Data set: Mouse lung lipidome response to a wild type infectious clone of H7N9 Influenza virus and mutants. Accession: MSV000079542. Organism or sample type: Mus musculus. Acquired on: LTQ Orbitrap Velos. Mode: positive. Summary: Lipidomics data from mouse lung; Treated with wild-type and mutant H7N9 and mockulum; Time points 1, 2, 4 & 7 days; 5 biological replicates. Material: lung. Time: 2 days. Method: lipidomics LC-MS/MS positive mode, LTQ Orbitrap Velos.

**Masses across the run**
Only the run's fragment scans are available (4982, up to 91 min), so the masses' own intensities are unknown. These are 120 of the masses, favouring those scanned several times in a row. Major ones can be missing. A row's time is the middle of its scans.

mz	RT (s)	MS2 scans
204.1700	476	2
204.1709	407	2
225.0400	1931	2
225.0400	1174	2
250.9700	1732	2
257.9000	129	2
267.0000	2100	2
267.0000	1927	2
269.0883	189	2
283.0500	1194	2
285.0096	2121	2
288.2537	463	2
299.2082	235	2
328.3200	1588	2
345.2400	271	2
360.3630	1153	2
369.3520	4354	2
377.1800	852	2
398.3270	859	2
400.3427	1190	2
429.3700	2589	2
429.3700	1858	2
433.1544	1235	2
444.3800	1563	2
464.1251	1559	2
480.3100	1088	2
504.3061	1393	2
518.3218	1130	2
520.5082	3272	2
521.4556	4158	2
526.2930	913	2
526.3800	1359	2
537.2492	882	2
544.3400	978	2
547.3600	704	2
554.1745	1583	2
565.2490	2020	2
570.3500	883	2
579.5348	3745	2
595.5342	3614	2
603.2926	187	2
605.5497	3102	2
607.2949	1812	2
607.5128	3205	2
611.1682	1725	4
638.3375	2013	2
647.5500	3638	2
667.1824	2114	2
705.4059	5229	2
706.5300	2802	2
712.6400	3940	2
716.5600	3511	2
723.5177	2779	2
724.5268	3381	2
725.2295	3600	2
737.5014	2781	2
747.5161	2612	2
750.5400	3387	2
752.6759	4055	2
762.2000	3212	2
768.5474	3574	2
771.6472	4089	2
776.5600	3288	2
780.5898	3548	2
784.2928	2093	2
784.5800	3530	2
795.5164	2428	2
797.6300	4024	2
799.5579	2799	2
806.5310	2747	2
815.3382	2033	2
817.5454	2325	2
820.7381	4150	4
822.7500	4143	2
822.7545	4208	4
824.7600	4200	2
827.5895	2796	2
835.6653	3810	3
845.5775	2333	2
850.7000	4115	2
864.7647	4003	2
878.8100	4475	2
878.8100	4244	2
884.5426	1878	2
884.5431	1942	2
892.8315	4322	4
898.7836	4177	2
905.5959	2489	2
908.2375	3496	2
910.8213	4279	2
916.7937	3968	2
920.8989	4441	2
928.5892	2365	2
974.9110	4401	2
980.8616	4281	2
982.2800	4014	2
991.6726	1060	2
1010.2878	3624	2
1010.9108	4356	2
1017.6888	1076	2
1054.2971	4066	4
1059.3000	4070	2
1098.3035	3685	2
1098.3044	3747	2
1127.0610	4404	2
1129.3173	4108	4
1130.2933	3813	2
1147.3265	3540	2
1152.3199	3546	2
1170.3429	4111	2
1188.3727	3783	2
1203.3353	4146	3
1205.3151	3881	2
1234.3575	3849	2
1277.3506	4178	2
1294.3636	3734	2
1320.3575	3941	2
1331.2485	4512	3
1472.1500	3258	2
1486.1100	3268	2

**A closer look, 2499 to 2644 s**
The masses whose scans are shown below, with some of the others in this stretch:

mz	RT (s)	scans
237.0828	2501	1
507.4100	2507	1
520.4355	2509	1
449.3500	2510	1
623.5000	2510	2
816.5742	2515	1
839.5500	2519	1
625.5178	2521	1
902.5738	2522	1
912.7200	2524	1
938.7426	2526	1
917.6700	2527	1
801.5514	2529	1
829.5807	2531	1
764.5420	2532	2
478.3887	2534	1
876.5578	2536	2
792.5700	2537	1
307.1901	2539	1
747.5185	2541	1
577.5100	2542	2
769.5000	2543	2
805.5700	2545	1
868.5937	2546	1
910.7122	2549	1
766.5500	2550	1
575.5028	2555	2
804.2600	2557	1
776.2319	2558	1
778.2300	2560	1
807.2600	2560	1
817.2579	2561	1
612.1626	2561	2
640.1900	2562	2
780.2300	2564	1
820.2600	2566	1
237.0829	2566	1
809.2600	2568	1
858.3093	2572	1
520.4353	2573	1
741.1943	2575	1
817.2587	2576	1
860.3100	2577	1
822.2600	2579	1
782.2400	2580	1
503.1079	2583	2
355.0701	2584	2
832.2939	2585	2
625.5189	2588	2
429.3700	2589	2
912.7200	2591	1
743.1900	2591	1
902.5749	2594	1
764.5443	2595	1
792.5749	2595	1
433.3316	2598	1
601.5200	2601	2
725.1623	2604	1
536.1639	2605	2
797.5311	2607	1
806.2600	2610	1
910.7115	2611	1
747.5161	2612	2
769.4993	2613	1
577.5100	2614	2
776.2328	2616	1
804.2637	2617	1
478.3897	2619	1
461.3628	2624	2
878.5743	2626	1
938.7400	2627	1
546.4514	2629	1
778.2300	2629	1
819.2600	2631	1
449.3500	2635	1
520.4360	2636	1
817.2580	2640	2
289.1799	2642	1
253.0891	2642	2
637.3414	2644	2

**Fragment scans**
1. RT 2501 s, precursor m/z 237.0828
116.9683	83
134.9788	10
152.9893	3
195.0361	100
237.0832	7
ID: Likely inorganic or metal-containing ion. Estimated probability 0.93.

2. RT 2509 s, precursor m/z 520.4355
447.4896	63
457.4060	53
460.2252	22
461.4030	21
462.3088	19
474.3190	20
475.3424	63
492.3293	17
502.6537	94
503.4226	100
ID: Ion formula probably C32H58NO4+. Some main peaks are unassigned, so the spectrum may be mixed.

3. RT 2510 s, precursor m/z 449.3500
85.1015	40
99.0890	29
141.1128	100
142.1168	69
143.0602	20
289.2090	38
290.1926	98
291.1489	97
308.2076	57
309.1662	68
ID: Fragments with one fitting formula: 143.0602 C9H7N2+, 85.1015 C6H13+.

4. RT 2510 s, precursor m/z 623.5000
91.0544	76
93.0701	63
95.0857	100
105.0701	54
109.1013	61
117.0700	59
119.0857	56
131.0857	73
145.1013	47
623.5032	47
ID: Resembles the [M+H-H2O]+ spectrum of DG 36:6 (m/z 595.4721); the precursor differs by +C2H4. Ion formula C41H67O4+. Treat the relationship as a lead only.
Peak formulas, by exact mass:
- 623.5032: C41H67O4+ (precursor)
- 145.1013: C11H13+
- 131.0857: C10H11+
- 119.0857: C9H11+
- 117.0700: C9H9+
- 109.1013: C8H13+
- 105.0701: C8H9+
- 95.0857: C7H11+
- 93.0701: C7H9+
- 91.0544: C7H7+

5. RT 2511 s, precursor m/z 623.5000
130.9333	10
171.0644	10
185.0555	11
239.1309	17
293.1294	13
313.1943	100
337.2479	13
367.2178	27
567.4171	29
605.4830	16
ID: Ion formula probably C41H67O4+. This scan alone may not settle the call.

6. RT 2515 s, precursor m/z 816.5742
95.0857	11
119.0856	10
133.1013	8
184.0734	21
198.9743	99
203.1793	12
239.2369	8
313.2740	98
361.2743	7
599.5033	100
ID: Fragments with one fitting formula: 133.1013 C10H13+, 119.0856 C9H11+, 95.0857 C7H11+. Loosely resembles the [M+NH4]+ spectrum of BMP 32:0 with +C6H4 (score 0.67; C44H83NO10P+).

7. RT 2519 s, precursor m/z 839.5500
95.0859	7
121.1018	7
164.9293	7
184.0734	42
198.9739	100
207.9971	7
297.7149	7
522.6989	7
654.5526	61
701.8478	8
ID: Fragments with one fitting formula: 121.1018 C9H13+, 95.0859 C7H11+.

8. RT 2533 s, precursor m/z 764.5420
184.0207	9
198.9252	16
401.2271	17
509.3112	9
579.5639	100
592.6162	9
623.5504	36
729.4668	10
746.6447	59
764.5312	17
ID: Probably PS 34:0, C40H78NO10P, as [M+H]+. This scan alone may not settle the call. Estimated probability 0.76.

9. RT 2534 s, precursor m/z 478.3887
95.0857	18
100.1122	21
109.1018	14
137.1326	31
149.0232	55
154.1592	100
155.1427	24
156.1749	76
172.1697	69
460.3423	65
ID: Ion formula probably C29H52NO4+. This scan alone may not settle the call. Estimated probability 0.74.
Peak formulas, by exact mass:
- 172.1697: C10H22NO+
- 156.1749: C10H22N+
- 155.1427: C10H19O+
- 154.1592: C10H20N+
- 149.0232: C8H5O3+
- 137.1326: C10H17+
- 109.1018: C8H13+
- 95.0857: C7H11+

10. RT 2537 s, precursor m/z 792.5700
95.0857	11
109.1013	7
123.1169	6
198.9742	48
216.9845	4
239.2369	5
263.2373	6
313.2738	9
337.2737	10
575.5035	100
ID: Ion formula probably C42H83NO10P+. Estimated probability 0.62.
Peak formulas, by exact mass:
- 575.5035: C37H67O4+
- 337.2737: C21H37O3+
- 313.2738: C19H37O3+
- 263.2373: C18H31O+
- 239.2369: C16H31O+
- 123.1169: C9H15+
- 109.1013: C8H13+
- 95.0857: C7H11+

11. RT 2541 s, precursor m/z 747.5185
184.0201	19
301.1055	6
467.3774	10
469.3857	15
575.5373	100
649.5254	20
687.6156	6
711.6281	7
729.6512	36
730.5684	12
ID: Ion formula probably C40H76O10P+. This scan alone may not settle the call.

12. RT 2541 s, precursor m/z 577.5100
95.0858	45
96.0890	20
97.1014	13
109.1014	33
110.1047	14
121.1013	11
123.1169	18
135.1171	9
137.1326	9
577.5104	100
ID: Fragments with one fitting formula: 137.1326 C10H17+, 135.1171 C10H15+, 123.1169 C9H15+, 121.1013 C9H13+, 109.1014 C8H13+, 97.1014 C7H13+, 95.0858 C7H11+.

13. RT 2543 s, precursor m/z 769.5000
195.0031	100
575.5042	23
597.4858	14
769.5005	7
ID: Ion C40H75NaO10P+, likely [M+Na]+ of C40H75O10P; structure open. Estimated probability 0.95. Likely class: Glycerophospholipids.
Peak formulas, by exact mass:
- 769.5005: C40H75NaO10P+ (precursor)
- 195.0031: C3H9NaO6P+

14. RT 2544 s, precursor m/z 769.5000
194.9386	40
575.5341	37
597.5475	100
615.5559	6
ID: Ion C40H75NaO10P+, likely [M+Na]+ of C40H75O10P; structure open. Estimated probability 0.91. Likely class: Glycerophospholipids. This scan alone may not settle the call.
Peak formulas, by exact mass:
- 615.5559: C37H75O6+ (loss of C3NaO4P)
- 597.5475: C37H73O5+ (loss of C3H2NaO5P)

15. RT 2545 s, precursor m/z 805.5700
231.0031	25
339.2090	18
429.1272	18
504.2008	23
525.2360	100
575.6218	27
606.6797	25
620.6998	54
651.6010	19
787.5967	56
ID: Ion formula probably C42H82N2O10P+. Some main peaks are unassigned, so the spectrum may be mixed.

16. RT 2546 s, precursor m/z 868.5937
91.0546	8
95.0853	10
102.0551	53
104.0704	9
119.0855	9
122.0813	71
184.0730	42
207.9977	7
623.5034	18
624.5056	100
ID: Ion formula probably C47H84N2O10P+. What was isolated is the M+1 isotope of that ion. Estimated probability 0.53.

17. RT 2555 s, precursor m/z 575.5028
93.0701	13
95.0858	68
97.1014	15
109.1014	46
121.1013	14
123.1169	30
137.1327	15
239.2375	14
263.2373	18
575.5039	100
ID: Composition C37H67O4+; not identified further. Estimated probability 0.99. Likely class: Glycerolipids.
Peak formulas, by exact mass:
- 575.5039: C37H67O4+ (precursor)
- 263.2373: C18H31O+
- 239.2375: C16H31O+
- 137.1327: C10H17+
- 123.1169: C9H15+
- 121.1013: C9H13+
- 109.1014: C8H13+
- 97.1014: C7H13+
- 95.0858: C7H11+
- 93.0701: C7H9+

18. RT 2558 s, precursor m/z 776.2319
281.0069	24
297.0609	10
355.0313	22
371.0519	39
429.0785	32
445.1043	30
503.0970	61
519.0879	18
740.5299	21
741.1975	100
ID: Likely siloxane background ion. This scan alone may not settle the call. Estimated probability 0.93.

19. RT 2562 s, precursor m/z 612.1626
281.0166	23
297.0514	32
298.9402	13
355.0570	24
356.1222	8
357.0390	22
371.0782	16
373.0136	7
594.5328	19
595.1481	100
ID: Likely siloxane background ion. This scan alone may not settle the call. Estimated probability 0.93.

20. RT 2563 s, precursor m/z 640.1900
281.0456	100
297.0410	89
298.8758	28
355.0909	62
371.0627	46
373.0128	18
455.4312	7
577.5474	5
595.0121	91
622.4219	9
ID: Likely siloxane background ion. This scan alone may not settle the call. Estimated probability 0.93.

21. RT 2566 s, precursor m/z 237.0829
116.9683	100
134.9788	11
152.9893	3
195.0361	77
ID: Likely inorganic or metal-containing ion. Estimated probability 0.93.

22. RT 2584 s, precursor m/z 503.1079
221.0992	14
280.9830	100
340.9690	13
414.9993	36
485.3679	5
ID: Likely siloxane background ion. This scan alone may not settle the call. Estimated probability 0.93.

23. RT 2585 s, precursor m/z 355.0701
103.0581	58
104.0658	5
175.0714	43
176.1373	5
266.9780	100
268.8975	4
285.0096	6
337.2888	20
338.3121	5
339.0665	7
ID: Likely siloxane background ion. This scan alone may not settle the call. Estimated probability 0.93.

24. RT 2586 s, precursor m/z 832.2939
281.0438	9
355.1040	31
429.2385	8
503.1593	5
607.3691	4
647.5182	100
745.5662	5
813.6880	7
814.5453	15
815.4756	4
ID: Likely siloxane background ion. This scan alone may not settle the call. Estimated probability 0.93.

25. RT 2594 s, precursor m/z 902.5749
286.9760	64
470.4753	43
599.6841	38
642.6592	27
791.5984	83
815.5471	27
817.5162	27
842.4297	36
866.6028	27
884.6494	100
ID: Ion formula probably C47H85NO13P+.

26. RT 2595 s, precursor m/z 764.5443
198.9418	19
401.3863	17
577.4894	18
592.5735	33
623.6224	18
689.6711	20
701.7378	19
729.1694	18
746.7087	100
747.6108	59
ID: Ion formula probably C40H79NO10P+. Some main peaks are unassigned, so the spectrum may be mixed.

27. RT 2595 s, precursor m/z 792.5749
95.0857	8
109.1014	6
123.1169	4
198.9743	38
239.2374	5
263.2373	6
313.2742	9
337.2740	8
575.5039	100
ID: Ion formula probably C42H83NO10P+. Estimated probability 0.62.
Peak formulas, by exact mass:
- 575.5039: C37H67O4+
- 337.2740: C21H37O3+
- 313.2742: C19H37O3+
- 263.2373: C18H31O+
- 239.2374: C16H31O+
- 123.1169: C9H15+
- 109.1014: C8H13+
- 95.0857: C7H11+

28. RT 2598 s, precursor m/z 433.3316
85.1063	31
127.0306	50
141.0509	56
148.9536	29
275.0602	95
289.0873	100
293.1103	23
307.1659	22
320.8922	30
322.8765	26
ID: Ion formula probably C27H45O4+. This scan alone may not settle the call. Some main peaks are unassigned, so the spectrum may be mixed.

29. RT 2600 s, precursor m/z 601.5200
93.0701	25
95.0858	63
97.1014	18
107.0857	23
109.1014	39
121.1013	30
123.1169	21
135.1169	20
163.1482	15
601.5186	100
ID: Ion C39H69O4+, likely [M+H-H2O]+ of C39H70O5; structure open. Estimated probability 0.96. Likely class: Glycerolipids.
Peak formulas, by exact mass:
- 601.5186: C39H69O4+ (precursor)
- 163.1482: C12H19+
- 135.1169: C10H15+
- 123.1169: C9H15+
- 121.1013: C9H13+
- 109.1014: C8H13+
- 107.0857: C8H11+
- 97.1014: C7H13+
- 95.0858: C7H11+
- 93.0701: C7H9+

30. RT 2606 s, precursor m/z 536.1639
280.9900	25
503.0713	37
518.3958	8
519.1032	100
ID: Likely siloxane background ion. This scan alone may not settle the call. Estimated probability 0.93.

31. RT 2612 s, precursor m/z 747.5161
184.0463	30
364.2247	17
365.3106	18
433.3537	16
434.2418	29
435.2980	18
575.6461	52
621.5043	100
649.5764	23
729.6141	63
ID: Ion formula probably C40H76O10P+. This ion alone may not settle the call.

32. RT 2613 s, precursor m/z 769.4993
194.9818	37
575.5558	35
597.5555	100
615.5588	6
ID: Ion formula probably C40H75NaO10P+. This ion alone may not settle the call.

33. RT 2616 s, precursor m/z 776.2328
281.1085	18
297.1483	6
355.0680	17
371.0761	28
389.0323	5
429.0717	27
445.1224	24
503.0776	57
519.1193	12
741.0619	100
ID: Likely siloxane background ion. This scan alone may not settle the call. Estimated probability 0.93.

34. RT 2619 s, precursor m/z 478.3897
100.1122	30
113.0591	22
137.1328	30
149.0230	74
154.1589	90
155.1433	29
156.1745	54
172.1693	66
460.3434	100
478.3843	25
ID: Ion formula probably C29H52NO4+. This ion alone may not settle the call. Estimated probability 0.82.
Peak formulas, by exact mass:
- 478.3843: C29H52NO4+ (precursor)
- 172.1693: C10H22NO+
- 156.1745: C10H22N+
- 155.1433: C10H19O+
- 154.1589: C10H20N+
- 149.0230: C8H5O3+
- 137.1328: C10H17+
- 113.0591: C6H9O2+

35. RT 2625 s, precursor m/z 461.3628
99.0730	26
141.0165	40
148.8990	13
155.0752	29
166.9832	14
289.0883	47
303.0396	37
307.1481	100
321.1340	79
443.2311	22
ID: Composition C29H49O4+; not identified further. This scan alone may not settle the call. Some main peaks are unassigned, so the spectrum may be mixed.

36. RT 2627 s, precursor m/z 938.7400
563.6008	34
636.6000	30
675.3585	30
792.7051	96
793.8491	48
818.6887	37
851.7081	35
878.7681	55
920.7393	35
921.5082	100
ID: Ion formula probably C58H100NO8+. This ion alone may not settle the call.

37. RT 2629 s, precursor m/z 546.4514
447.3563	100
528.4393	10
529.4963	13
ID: Ion formula probably C34H60NO4+. This scan alone may not settle the call. Some main peaks are unassigned, so the spectrum may be mixed.

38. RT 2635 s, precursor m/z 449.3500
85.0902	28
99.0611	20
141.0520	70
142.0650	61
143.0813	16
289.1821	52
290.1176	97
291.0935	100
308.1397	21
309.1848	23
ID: Fragments with one fitting formula: 143.0813 C6H11N2O2+, 142.0650 C10H8N+.

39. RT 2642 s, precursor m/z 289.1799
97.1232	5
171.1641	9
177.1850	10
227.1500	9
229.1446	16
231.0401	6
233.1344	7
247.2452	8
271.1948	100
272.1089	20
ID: Composition C18H25O3+; not identified further. This scan alone may not settle the call. Some main peaks are unassigned, so the spectrum may be mixed.

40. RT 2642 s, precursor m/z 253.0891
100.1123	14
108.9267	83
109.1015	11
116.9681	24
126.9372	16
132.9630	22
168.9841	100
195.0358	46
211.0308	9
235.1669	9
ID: Fragments with one fitting formula: 109.1015 C8H13+.

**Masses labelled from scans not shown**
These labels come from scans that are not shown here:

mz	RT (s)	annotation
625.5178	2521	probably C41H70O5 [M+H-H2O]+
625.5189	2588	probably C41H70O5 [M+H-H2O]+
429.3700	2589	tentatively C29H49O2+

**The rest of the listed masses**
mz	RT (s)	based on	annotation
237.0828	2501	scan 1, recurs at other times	probably an inorganic or metal-containing ion (perhaps background, or a peak's tail)
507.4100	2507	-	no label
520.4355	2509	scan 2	tentatively C32H58NO4+ (the spectrum may be mixed)
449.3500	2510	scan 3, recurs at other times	no label (perhaps background, or a peak's tail)
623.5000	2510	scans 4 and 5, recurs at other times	C41H67O4+ (perhaps background, or a peak's tail)
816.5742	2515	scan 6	no label
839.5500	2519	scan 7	no label
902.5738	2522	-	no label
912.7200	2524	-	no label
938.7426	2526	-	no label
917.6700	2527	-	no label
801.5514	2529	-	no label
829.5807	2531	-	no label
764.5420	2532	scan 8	likely PS 34:0, C40H78NO10P [M+H]+
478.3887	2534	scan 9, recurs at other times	tentatively C29H52NO4+ (perhaps background, or a peak's tail)
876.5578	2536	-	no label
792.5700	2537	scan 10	tentatively C42H83NO10P+
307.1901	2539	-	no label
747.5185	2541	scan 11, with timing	probably [M+H]+ of the molecule that gives 769.5000 (C40H75O10P)
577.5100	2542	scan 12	no label
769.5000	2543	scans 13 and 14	probably C40H75O10P [M+Na]+
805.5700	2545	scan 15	tentatively C42H82N2O10P+ (the spectrum may be mixed)
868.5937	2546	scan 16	perhaps an isotope peak of C47H84N2O10P+
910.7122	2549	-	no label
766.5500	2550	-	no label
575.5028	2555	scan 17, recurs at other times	C37H67O4+ (perhaps background, or a peak's tail)
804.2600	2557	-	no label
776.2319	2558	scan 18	probably a siloxane background ion
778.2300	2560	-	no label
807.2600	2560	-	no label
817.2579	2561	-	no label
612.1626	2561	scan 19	probably a siloxane background ion
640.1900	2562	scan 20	probably a siloxane background ion
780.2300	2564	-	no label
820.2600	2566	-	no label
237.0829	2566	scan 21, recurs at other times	probably an inorganic or metal-containing ion (perhaps background, or a peak's tail)
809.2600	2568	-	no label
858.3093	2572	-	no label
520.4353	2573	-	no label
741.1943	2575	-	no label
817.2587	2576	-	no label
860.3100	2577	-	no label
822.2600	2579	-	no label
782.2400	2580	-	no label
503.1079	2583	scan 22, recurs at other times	probably a siloxane background ion (perhaps background, or a peak's tail)
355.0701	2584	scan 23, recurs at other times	probably a siloxane background ion (perhaps background, or a peak's tail)
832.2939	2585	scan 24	probably a siloxane background ion
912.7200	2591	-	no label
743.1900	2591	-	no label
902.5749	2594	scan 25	tentatively C47H85NO13P+
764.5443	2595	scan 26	tentatively C40H79NO10P+ (the spectrum may be mixed)
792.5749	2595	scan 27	tentatively C42H83NO10P+
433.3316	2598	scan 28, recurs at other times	tentatively C27H45O4+ (the spectrum may be mixed) (perhaps background, or a peak's tail)
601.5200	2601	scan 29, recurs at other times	probably C39H70O5 [M+H-H2O]+ (perhaps background, or a peak's tail)
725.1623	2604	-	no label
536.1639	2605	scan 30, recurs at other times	probably a siloxane background ion (perhaps background, or a peak's tail)
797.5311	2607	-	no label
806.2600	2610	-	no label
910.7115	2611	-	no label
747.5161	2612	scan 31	tentatively C40H76O10P+
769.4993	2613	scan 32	tentatively C40H75NaO10P+
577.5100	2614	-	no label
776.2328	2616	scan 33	probably a siloxane background ion
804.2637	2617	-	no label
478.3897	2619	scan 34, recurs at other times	tentatively C29H52NO4+ (perhaps background, or a peak's tail)
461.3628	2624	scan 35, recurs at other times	probably C29H49O4+ (the spectrum may be mixed) (perhaps background, or a peak's tail)
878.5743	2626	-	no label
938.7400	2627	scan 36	tentatively C58H100NO8+
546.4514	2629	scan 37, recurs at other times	tentatively C34H60NO4+ (the spectrum may be mixed) (perhaps background, or a peak's tail)
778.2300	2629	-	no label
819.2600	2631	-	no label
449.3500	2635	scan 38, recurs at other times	no label (perhaps background, or a peak's tail)
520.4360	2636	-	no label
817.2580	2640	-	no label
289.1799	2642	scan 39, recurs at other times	probably C18H25O3+ (the spectrum may be mixed) (perhaps background, or a peak's tail)
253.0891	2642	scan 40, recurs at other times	no label (perhaps background, or a peak's tail)
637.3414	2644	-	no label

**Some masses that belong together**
- At 2543 s, 2 masses probably come from one molecule, C40H75O10P: 769.5000 [M+Na]+ and 747.5185 [M+H]+.